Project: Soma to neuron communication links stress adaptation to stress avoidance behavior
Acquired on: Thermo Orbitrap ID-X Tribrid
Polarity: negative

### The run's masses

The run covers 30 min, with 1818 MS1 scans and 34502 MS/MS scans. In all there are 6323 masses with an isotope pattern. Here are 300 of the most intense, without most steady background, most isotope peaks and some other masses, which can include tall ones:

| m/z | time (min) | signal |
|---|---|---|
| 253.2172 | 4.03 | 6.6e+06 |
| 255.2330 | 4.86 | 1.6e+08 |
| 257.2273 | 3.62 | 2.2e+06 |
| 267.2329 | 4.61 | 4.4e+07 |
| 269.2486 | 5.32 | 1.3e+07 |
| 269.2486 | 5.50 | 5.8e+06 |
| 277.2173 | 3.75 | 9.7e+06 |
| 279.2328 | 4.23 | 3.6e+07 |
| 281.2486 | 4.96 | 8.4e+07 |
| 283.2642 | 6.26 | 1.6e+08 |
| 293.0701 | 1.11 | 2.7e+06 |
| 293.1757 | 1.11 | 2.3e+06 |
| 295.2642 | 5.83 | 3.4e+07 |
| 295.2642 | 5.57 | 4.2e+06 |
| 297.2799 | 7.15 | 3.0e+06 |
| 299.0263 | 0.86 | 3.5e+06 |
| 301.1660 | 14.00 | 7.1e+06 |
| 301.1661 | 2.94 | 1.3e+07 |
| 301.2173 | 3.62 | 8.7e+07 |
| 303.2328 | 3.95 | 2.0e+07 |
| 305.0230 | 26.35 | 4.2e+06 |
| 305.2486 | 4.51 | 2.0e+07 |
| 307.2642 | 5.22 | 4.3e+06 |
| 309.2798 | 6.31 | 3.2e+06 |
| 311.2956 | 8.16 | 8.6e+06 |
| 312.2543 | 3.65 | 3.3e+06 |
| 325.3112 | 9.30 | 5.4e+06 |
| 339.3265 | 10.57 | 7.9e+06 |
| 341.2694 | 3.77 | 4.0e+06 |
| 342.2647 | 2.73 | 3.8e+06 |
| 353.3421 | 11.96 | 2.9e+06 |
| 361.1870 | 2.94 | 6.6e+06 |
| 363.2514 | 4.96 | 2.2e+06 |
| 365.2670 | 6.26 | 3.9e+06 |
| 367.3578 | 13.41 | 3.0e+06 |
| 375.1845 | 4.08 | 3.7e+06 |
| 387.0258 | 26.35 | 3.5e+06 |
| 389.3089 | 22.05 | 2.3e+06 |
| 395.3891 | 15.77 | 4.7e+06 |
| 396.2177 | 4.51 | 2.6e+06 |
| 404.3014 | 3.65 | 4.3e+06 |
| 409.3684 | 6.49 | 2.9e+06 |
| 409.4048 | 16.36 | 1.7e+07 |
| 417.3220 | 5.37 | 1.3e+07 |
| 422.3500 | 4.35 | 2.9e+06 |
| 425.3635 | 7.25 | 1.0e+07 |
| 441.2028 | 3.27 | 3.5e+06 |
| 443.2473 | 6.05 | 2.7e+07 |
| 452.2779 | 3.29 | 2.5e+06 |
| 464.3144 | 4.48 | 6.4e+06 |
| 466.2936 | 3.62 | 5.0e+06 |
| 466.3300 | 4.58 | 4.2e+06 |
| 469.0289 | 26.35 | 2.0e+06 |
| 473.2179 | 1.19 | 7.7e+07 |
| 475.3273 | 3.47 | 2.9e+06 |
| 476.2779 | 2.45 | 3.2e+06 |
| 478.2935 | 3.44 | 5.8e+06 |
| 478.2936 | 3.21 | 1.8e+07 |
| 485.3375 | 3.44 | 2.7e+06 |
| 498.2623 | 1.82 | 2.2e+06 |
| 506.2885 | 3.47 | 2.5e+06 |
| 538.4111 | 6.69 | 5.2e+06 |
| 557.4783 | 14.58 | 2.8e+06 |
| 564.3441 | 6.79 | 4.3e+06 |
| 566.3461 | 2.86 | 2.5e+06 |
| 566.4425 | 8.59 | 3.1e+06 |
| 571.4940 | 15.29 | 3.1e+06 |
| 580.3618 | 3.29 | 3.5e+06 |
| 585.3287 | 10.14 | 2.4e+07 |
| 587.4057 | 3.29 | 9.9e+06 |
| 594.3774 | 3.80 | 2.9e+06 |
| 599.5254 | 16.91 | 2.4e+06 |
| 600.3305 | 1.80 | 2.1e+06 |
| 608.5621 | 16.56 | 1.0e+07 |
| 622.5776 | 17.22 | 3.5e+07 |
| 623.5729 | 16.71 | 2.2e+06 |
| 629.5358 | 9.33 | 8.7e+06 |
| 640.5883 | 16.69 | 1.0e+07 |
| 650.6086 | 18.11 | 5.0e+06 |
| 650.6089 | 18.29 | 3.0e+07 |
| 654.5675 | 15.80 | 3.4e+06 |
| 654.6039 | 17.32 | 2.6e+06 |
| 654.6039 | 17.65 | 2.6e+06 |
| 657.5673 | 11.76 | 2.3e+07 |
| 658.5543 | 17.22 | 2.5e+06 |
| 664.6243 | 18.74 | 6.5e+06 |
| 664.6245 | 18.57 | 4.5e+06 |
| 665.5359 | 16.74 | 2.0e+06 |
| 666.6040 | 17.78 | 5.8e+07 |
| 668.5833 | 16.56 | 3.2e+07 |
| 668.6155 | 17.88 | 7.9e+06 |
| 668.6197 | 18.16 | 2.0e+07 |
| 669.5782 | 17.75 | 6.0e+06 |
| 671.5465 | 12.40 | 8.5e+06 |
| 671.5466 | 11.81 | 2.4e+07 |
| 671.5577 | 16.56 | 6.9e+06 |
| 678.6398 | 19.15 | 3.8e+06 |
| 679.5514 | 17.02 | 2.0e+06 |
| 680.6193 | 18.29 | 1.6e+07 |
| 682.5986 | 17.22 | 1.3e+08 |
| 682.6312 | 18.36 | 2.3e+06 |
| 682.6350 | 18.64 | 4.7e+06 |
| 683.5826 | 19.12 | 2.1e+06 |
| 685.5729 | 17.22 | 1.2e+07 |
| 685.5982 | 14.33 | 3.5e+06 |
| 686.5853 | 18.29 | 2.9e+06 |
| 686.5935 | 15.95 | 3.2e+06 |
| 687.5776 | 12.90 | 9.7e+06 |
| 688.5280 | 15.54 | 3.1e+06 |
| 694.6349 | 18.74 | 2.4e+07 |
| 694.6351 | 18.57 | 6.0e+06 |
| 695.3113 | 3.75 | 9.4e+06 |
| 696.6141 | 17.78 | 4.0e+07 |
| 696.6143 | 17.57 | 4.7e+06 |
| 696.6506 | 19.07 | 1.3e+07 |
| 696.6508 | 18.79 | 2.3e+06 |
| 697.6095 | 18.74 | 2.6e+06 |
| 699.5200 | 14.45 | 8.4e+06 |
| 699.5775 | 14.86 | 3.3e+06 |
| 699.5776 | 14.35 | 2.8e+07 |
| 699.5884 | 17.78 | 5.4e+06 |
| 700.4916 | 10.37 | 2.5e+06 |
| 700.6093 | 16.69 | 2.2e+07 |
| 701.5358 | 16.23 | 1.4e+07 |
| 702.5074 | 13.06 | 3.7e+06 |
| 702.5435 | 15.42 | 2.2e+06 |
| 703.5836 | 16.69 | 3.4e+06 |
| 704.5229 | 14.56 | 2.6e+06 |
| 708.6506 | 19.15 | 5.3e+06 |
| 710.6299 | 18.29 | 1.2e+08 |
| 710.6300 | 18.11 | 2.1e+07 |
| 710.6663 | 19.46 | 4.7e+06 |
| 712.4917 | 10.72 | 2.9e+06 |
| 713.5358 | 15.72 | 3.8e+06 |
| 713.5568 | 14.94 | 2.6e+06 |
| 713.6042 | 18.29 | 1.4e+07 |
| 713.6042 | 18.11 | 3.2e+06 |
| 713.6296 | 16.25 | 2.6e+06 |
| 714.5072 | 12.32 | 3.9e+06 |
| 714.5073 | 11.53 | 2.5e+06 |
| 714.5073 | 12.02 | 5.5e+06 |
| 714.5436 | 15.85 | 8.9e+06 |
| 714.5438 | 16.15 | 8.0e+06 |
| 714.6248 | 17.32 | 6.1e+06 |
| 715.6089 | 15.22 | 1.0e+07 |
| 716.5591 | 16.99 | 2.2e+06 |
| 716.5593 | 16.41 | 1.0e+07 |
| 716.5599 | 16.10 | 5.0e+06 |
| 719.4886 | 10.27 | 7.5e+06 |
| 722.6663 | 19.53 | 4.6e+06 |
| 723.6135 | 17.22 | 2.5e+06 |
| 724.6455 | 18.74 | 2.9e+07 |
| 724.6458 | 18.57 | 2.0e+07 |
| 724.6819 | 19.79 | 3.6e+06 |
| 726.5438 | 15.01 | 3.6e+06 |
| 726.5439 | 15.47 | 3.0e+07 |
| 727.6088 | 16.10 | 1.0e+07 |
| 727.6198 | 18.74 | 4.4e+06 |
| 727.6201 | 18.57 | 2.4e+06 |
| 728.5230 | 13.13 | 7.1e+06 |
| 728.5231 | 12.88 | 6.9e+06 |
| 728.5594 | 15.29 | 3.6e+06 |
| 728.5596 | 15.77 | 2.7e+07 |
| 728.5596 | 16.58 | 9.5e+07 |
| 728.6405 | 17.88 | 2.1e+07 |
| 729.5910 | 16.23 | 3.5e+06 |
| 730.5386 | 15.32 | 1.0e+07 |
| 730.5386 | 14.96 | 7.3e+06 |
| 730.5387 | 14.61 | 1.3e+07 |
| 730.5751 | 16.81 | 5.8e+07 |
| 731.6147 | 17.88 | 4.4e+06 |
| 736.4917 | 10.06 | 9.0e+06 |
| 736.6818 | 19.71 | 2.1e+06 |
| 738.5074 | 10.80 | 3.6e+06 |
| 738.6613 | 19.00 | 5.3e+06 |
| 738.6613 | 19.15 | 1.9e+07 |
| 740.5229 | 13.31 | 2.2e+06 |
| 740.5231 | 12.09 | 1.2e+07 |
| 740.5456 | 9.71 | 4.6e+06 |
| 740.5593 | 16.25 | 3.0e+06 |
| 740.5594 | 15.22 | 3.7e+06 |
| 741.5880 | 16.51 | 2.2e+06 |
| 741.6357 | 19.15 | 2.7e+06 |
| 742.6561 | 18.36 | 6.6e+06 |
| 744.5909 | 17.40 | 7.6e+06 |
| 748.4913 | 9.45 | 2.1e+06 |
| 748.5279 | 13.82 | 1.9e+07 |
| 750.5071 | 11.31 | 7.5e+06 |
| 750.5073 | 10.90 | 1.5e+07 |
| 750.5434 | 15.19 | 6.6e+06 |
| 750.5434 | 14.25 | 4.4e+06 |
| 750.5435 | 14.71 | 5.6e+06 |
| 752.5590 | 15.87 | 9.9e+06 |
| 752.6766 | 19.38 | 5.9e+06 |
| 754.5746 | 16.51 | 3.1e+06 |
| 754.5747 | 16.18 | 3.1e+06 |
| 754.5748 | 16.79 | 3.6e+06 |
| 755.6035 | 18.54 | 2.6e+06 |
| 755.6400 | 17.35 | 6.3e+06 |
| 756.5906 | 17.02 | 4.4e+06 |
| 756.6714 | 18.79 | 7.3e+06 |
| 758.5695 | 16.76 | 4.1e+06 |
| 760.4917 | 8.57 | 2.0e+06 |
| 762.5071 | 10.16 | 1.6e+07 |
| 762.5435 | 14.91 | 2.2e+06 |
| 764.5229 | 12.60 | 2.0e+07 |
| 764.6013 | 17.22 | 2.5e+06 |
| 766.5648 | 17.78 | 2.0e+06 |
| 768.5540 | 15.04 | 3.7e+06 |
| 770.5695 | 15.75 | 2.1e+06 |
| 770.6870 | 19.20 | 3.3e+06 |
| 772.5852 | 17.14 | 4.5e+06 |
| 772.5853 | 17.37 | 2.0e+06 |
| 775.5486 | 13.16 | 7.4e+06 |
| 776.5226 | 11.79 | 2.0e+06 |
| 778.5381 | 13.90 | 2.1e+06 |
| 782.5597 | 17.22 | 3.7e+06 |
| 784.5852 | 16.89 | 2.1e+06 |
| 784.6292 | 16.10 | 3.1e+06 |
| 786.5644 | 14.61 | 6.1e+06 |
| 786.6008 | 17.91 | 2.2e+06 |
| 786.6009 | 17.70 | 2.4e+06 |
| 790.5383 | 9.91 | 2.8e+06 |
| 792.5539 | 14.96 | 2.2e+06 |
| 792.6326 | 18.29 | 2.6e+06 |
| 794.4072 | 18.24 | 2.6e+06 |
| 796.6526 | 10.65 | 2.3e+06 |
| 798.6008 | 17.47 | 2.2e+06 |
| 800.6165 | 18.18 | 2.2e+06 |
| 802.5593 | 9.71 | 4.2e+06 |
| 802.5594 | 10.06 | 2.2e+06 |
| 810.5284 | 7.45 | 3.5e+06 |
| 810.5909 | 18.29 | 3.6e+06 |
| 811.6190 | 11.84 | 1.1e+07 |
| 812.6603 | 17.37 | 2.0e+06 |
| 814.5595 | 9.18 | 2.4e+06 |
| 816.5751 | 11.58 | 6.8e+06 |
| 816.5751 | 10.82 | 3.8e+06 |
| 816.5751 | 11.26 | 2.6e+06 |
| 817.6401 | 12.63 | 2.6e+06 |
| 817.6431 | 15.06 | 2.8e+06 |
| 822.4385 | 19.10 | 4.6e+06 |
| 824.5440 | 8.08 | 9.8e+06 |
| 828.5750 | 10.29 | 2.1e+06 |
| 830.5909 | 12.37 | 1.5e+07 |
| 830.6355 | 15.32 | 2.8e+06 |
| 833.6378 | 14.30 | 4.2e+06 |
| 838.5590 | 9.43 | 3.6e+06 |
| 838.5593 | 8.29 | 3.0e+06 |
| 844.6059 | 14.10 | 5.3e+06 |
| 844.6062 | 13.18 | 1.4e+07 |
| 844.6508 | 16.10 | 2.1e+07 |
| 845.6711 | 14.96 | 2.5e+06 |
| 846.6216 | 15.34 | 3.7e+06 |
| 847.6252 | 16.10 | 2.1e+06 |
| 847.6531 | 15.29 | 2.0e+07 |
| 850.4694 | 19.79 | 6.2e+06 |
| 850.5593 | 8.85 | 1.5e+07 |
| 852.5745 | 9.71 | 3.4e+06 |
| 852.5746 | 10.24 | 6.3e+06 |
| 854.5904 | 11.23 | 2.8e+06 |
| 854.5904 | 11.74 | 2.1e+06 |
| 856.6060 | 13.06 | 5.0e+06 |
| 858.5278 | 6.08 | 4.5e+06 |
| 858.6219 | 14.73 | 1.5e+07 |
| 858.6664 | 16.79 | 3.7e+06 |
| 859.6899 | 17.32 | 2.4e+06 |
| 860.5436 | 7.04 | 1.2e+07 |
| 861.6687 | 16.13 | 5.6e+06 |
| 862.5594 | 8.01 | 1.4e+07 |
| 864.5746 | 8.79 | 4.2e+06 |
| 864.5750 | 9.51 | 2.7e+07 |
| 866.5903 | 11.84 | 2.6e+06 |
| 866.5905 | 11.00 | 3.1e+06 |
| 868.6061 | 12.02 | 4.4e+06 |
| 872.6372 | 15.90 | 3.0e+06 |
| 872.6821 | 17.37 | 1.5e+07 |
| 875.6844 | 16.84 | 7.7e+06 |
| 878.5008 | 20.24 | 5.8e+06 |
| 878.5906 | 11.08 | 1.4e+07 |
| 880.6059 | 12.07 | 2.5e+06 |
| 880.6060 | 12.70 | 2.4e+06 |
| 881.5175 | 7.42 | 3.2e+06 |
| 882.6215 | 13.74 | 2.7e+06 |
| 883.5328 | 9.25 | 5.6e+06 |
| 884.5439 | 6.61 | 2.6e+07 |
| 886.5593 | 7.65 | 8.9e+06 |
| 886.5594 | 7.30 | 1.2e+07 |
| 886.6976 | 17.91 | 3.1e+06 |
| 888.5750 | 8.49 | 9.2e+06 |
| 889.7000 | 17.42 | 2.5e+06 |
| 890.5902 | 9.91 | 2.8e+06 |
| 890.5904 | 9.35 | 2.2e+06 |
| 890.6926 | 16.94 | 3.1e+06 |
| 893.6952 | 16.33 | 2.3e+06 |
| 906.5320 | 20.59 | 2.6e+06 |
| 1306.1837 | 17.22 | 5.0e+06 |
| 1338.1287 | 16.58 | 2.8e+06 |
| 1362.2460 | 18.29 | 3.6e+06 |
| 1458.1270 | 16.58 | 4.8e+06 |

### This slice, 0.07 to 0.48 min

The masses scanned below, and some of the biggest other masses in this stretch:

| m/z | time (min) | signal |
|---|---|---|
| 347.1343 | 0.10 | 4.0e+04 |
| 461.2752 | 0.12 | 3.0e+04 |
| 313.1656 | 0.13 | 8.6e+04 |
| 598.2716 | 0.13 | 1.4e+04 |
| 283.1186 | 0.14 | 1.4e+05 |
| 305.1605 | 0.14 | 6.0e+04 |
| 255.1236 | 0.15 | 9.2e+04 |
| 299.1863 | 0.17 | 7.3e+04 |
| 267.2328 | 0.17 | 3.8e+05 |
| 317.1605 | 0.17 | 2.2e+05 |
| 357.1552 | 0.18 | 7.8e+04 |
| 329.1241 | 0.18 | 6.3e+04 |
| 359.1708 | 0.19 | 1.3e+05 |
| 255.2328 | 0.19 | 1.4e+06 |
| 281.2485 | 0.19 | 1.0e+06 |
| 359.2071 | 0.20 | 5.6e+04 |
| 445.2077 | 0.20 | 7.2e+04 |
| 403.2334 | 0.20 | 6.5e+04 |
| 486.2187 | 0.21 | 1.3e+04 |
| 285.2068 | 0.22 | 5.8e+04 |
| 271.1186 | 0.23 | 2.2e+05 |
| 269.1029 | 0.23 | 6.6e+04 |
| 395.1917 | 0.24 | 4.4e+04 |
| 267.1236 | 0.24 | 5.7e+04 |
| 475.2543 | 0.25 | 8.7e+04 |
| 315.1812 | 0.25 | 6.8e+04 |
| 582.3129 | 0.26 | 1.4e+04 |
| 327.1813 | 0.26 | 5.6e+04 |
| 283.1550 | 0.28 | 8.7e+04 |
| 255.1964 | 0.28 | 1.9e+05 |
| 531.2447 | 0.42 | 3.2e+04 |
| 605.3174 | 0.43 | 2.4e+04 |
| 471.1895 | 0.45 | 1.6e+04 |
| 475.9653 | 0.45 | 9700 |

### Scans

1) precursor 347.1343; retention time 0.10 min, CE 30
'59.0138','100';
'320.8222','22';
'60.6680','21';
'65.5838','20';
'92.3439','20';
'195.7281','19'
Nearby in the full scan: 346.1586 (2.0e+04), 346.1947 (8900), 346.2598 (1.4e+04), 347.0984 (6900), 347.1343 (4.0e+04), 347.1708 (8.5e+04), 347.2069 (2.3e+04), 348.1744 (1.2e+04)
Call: The ion is C15H23O9-. This ion alone may not settle the call. Some main peaks are unassigned, so the spectrum may be mixed. The spectrum may be mixed.

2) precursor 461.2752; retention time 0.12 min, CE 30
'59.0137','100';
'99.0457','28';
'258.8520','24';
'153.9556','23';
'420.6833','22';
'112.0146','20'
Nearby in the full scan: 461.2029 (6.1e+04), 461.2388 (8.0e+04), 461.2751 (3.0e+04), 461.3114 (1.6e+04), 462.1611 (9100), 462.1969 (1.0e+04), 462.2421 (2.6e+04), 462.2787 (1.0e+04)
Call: Tentative formulas, best first: C23H41O9- 0.35. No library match. The spectrum may be mixed.

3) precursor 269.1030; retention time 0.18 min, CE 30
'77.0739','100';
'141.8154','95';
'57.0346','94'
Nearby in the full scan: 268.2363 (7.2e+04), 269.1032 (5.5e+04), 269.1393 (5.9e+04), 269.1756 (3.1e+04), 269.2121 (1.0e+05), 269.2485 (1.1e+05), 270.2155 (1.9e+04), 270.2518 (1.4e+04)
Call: Ion formula probably C13H17O6-. A better scan would help confirm this. The spectrum may be mixed.

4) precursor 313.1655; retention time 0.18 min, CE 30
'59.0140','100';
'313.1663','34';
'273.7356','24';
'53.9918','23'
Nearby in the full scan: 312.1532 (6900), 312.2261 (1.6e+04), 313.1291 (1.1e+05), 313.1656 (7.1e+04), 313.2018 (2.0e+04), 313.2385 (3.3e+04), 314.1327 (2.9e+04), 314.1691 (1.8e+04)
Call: Ion formula probably C16H25O6-. Estimated probability 0.64. The spectrum may be mixed.
Peaks: 313.1663 C16H25O6- precursor; 59.0140 C2H3O2-

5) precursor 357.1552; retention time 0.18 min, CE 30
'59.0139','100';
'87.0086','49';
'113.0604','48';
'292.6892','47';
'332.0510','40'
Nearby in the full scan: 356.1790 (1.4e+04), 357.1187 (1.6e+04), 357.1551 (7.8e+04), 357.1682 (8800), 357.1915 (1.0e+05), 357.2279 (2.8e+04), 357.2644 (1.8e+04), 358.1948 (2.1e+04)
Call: The ion is C17H25O8-. A better scan would help confirm this. Estimated probability 0.95. The spectrum may be mixed.
Peaks: 113.0604 C6H9O2-; 87.0086 C3H3O3-; 59.0139 C2H3O2-

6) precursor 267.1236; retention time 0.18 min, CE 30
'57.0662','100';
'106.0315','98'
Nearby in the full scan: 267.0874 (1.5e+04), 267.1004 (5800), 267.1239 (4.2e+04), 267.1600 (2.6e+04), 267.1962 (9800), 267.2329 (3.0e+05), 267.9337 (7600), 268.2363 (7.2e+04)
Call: Ion formula probably C14H19O5-. This ion alone may not settle the call. The spectrum may be mixed.

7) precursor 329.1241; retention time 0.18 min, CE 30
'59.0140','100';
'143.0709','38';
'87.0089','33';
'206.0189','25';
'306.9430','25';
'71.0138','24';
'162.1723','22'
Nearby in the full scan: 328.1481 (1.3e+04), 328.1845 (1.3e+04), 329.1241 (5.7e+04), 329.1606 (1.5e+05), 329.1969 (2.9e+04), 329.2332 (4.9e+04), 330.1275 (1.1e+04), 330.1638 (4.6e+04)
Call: Ion formula probably C15H21O8-. A better scan would help confirm this. Estimated probability 0.88. The spectrum may be mixed.
Peaks: 143.0709 C7H11O3- (C8H10O5 lost); 87.0089 C3H3O3-; 71.0138 C3H3O2-; 59.0140 C2H3O2-

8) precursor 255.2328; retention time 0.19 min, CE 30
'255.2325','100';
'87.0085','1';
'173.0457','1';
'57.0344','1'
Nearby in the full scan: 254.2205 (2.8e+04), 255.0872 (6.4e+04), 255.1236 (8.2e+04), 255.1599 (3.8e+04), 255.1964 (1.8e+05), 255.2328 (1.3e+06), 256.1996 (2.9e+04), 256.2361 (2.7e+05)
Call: Ion formula probably C16H31O2-. A better scan would help confirm this.

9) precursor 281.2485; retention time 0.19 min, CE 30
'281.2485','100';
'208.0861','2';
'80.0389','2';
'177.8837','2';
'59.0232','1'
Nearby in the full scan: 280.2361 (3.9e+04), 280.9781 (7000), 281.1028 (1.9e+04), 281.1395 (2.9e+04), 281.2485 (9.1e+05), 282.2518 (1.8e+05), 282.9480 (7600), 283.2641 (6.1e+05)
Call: Ion formula probably C18H33O2-. A better scan would help confirm this.

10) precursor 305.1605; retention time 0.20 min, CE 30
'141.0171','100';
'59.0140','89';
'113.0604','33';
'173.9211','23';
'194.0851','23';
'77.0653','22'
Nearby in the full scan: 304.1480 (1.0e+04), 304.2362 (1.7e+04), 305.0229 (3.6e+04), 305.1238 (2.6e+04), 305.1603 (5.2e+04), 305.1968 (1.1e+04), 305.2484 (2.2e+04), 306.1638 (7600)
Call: Ion formula probably C14H25O7-. A better scan would help confirm this. Some main peaks are unassigned, so the spectrum may be mixed. The spectrum may be mixed.

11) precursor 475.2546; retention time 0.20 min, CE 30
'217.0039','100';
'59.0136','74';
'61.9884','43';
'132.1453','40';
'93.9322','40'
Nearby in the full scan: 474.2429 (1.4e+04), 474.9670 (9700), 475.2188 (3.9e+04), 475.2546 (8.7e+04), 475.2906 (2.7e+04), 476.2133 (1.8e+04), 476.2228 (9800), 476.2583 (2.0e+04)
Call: Ion formula probably C23H39O10-. This ion alone may not settle the call. Some main peaks are unassigned, so the spectrum may be mixed.

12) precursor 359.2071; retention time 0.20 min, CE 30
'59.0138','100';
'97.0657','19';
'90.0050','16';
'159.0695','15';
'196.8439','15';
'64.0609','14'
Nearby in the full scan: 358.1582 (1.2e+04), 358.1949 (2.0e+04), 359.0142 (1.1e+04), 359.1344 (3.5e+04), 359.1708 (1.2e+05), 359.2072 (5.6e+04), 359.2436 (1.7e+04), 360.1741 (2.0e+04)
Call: Ion formula probably C18H31O7-. Estimated probability 0.65. The spectrum may be mixed.
Peaks: 97.0657 C6H9O-; 59.0138 C2H3O2-

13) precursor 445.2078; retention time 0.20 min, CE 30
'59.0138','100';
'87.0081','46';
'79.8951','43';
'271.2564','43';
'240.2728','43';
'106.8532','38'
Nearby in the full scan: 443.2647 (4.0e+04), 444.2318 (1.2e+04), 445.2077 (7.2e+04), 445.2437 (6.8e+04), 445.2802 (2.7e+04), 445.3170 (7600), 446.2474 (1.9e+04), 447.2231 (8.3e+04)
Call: Ion formula probably C21H33O10-. A better scan would help confirm this. Some main peaks are unassigned, so the spectrum may be mixed. The spectrum may be mixed.

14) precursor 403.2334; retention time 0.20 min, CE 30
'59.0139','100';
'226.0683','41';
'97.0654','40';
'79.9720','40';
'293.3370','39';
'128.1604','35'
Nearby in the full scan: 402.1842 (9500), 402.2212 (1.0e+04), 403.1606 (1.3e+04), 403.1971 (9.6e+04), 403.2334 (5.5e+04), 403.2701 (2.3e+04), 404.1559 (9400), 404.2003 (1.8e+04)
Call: Ion formula probably C20H35O8-. The spectrum may be mixed.

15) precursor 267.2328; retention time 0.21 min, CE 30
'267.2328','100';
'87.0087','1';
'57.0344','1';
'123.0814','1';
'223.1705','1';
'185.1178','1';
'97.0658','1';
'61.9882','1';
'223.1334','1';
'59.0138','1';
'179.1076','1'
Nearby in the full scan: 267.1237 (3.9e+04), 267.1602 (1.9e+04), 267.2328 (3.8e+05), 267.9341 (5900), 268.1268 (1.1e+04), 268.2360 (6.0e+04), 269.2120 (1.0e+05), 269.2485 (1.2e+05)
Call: The ion is C17H31O2-.

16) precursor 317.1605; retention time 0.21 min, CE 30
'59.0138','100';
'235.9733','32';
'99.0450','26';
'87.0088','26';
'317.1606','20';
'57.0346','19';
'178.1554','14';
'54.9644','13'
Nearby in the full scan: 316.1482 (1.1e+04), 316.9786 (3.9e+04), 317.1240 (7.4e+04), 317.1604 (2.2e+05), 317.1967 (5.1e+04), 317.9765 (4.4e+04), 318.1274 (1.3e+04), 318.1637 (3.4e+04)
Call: Ion formula probably C15H25O7-. Estimated probability 0.84.
Peaks: 317.1606 C15H25O7- precursor; 99.0450 C5H7O2-; 87.0088 C3H3O3-; 59.0138 C2H3O2-; 57.0346 C3H5O-

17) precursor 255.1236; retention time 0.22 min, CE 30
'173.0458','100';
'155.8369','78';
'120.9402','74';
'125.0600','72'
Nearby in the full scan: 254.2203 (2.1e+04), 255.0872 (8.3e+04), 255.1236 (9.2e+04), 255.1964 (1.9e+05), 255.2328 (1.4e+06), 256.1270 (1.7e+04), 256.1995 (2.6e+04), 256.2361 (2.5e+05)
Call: Ion formula probably C13H19O5-. Estimated probability 0.72. The spectrum may be mixed.
Peaks: 173.0458 C7H9O5- (C6H10 lost); 125.0600 C7H9O2- (C6H10O3 lost)
Chance of each structure for C12H18O3 [M+HCOO]-: 18% CC1C(=O)CCC2(C)C(=O)CCCC12O; 5% 2-methyl-2-(3-oxopentyl)cyclohexane-1,3-dione, CCC(=O)CCC1(C)C(=O)CCCC1=O; 77% something else

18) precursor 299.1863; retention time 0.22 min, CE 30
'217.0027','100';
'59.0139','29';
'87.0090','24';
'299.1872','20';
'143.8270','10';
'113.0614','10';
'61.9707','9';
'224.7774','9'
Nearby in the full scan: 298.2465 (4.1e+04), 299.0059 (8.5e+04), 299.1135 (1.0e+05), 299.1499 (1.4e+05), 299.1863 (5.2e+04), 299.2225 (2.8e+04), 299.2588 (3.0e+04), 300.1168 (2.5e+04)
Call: Ion formula probably C16H27O5-. This ion alone may not settle the call. The spectrum may be mixed.

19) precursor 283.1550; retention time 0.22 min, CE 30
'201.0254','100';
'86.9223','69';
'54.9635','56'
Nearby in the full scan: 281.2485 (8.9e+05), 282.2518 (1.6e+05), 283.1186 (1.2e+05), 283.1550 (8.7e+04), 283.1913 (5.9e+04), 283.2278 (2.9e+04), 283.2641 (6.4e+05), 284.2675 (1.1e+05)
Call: The ion is C15H23O5-. A better scan would help confirm this. The spectrum may be mixed.

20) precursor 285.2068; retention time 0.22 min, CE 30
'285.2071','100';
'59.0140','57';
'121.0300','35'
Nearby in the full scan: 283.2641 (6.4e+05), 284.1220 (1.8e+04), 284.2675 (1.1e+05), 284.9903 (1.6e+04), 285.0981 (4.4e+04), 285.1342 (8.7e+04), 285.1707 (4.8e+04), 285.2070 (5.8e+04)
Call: Ion formula probably C16H29O4-. Estimated probability 0.78. The spectrum may be mixed.
Peaks: 285.2071 C16H29O4- precursor; 121.0300 C7H5O2-; 59.0140 C2H3O2-

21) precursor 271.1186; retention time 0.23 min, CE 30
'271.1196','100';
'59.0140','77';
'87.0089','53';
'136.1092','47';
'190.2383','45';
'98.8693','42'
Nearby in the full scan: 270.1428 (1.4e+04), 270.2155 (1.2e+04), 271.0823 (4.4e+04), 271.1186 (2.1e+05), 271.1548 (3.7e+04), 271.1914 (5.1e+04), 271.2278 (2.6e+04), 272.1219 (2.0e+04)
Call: Ion formula probably C13H19O6-. A better scan would help confirm this.

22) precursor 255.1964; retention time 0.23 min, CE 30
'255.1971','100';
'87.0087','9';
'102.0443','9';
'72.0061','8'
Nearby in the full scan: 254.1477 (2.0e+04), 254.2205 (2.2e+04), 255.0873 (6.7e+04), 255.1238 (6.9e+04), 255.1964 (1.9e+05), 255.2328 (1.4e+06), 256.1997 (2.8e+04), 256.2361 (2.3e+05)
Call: The ion is C15H27O3-. The spectrum may be mixed.

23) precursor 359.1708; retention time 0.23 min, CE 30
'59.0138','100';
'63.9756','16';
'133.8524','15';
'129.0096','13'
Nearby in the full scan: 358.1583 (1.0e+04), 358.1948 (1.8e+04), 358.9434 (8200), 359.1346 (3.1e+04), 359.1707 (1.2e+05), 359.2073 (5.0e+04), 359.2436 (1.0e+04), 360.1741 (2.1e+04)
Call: Ion formula probably C17H27O8-. Estimated probability 0.85.
Peaks: 59.0138 C2H3O2-

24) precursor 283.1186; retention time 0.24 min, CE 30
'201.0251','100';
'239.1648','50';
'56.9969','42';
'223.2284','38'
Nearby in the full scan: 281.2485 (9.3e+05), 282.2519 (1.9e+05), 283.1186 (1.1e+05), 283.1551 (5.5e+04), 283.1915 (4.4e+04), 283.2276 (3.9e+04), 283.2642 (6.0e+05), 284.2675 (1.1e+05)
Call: The ion is C14H19O6-. A better scan would help confirm this. The spectrum may be mixed.

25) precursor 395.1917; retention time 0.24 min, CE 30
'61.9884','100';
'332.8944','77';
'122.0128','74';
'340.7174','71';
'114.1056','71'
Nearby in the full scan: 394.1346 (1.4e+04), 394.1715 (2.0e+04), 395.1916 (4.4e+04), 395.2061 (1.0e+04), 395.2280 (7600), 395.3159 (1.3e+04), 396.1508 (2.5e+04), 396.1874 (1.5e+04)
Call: Ion formula probably C17H31O10-. This ion alone may not settle the call. Some main peaks are unassigned, so the spectrum may be mixed.

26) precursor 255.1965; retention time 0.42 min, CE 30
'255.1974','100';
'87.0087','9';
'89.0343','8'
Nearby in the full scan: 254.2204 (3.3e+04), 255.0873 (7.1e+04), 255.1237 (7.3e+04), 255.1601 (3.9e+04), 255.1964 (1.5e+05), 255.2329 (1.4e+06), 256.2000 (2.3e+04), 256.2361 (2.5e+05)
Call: The ion is C15H27O3-. A better scan would help confirm this. Estimated probability 0.92. The spectrum may be mixed.
Peaks: 255.1974 C15H27O3- precursor; 87.0087 C3H3O3- (C12H24 lost)

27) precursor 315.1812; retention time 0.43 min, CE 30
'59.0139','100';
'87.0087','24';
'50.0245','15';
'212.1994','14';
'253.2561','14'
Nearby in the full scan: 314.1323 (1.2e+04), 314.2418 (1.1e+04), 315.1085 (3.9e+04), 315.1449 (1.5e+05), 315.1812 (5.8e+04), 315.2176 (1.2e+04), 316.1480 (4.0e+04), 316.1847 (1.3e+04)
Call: The ion is C16H27O6-. Estimated probability 0.91.
Peaks: 87.0087 C3H3O3-; 59.0139 C2H3O2-

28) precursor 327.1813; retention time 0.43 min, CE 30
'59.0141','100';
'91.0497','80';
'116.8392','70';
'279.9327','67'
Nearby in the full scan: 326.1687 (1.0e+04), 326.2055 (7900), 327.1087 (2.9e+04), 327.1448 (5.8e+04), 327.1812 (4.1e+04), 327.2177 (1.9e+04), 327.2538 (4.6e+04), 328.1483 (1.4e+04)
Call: Ion formula probably C17H27O6-. The spectrum may be mixed.

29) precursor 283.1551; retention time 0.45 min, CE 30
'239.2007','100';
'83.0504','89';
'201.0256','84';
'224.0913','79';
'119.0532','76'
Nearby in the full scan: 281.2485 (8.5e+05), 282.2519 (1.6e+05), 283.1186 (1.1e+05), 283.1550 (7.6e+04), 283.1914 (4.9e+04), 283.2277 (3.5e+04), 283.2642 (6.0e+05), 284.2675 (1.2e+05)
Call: Ion formula probably C15H23O5-. A better scan would help confirm this. The spectrum may be mixed.

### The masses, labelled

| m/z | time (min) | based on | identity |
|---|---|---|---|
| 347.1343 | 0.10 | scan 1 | probably C15H23O9- (the spectrum may be mixed) |
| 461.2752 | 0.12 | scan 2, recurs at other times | unknown (perhaps background, or a peak's tail) |
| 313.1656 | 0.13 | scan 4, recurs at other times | tentatively C16H25O6- (the spectrum may be mixed) (perhaps background, or a peak's tail) |
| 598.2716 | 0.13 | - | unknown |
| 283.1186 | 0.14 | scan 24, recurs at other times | probably C14H19O6- (the spectrum may be mixed) (perhaps background, or a peak's tail) |
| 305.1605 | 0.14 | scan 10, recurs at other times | tentatively C14H25O7- (the spectrum may be mixed) (perhaps background, or a peak's tail) |
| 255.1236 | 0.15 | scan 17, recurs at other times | tentatively C13H19O5- (the spectrum may be mixed) (perhaps background, or a peak's tail) |
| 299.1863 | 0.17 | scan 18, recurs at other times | tentatively C16H27O5- (the spectrum may be mixed) (perhaps background, or a peak's tail) |
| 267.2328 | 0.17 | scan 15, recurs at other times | probably C17H31O2- (perhaps background, or a peak's tail) |
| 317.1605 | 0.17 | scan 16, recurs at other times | tentatively C15H25O7- (perhaps background, or a peak's tail) |
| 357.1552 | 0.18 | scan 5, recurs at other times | probably C17H25O8- (the spectrum may be mixed) (perhaps background, or a peak's tail) |
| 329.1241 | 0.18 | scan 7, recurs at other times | tentatively C15H21O8- (the spectrum may be mixed) (perhaps background, or a peak's tail) |
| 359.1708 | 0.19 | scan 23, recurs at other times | tentatively C17H27O8- (perhaps background, or a peak's tail) |
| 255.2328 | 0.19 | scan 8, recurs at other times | tentatively C16H31O2- (perhaps background, or a peak's tail) |
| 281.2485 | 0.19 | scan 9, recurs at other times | tentatively C18H33O2- (perhaps background, or a peak's tail) |
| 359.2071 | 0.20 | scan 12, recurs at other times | tentatively C18H31O7- (the spectrum may be mixed) (perhaps background, or a peak's tail) |
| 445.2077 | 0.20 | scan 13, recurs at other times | tentatively C21H33O10- (the spectrum may be mixed) (perhaps background, or a peak's tail) |
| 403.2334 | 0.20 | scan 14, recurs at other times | tentatively C20H35O8- (the spectrum may be mixed) (perhaps background, or a peak's tail) |
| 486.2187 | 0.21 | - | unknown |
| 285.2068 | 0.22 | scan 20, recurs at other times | tentatively C16H29O4- (the spectrum may be mixed) (perhaps background, or a peak's tail) |
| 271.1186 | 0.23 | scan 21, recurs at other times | tentatively C13H19O6- (perhaps background, or a peak's tail) |
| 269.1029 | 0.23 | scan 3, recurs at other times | tentatively C13H17O6- (the spectrum may be mixed) (perhaps background, or a peak's tail) |
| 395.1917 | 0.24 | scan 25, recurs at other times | tentatively C17H31O10- (the spectrum may be mixed) (perhaps background, or a peak's tail) |
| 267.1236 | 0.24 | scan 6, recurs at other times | tentatively C14H19O5- (the spectrum may be mixed) (perhaps background, or a peak's tail) |
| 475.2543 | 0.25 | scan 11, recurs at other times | tentatively C23H39O10- (the spectrum may be mixed) (perhaps background, or a peak's tail) |
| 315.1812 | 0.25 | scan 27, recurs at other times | C16H27O6- (perhaps background, or a peak's tail) |
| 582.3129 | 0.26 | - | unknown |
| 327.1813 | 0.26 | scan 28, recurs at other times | tentatively C17H27O6- (the spectrum may be mixed) (perhaps background, or a peak's tail) |
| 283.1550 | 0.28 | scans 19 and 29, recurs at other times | probably C15H23O5- (the spectrum may be mixed) (perhaps background, or a peak's tail) |
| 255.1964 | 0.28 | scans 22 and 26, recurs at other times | probably C15H27O3- (the spectrum may be mixed) (perhaps background, or a peak's tail) |
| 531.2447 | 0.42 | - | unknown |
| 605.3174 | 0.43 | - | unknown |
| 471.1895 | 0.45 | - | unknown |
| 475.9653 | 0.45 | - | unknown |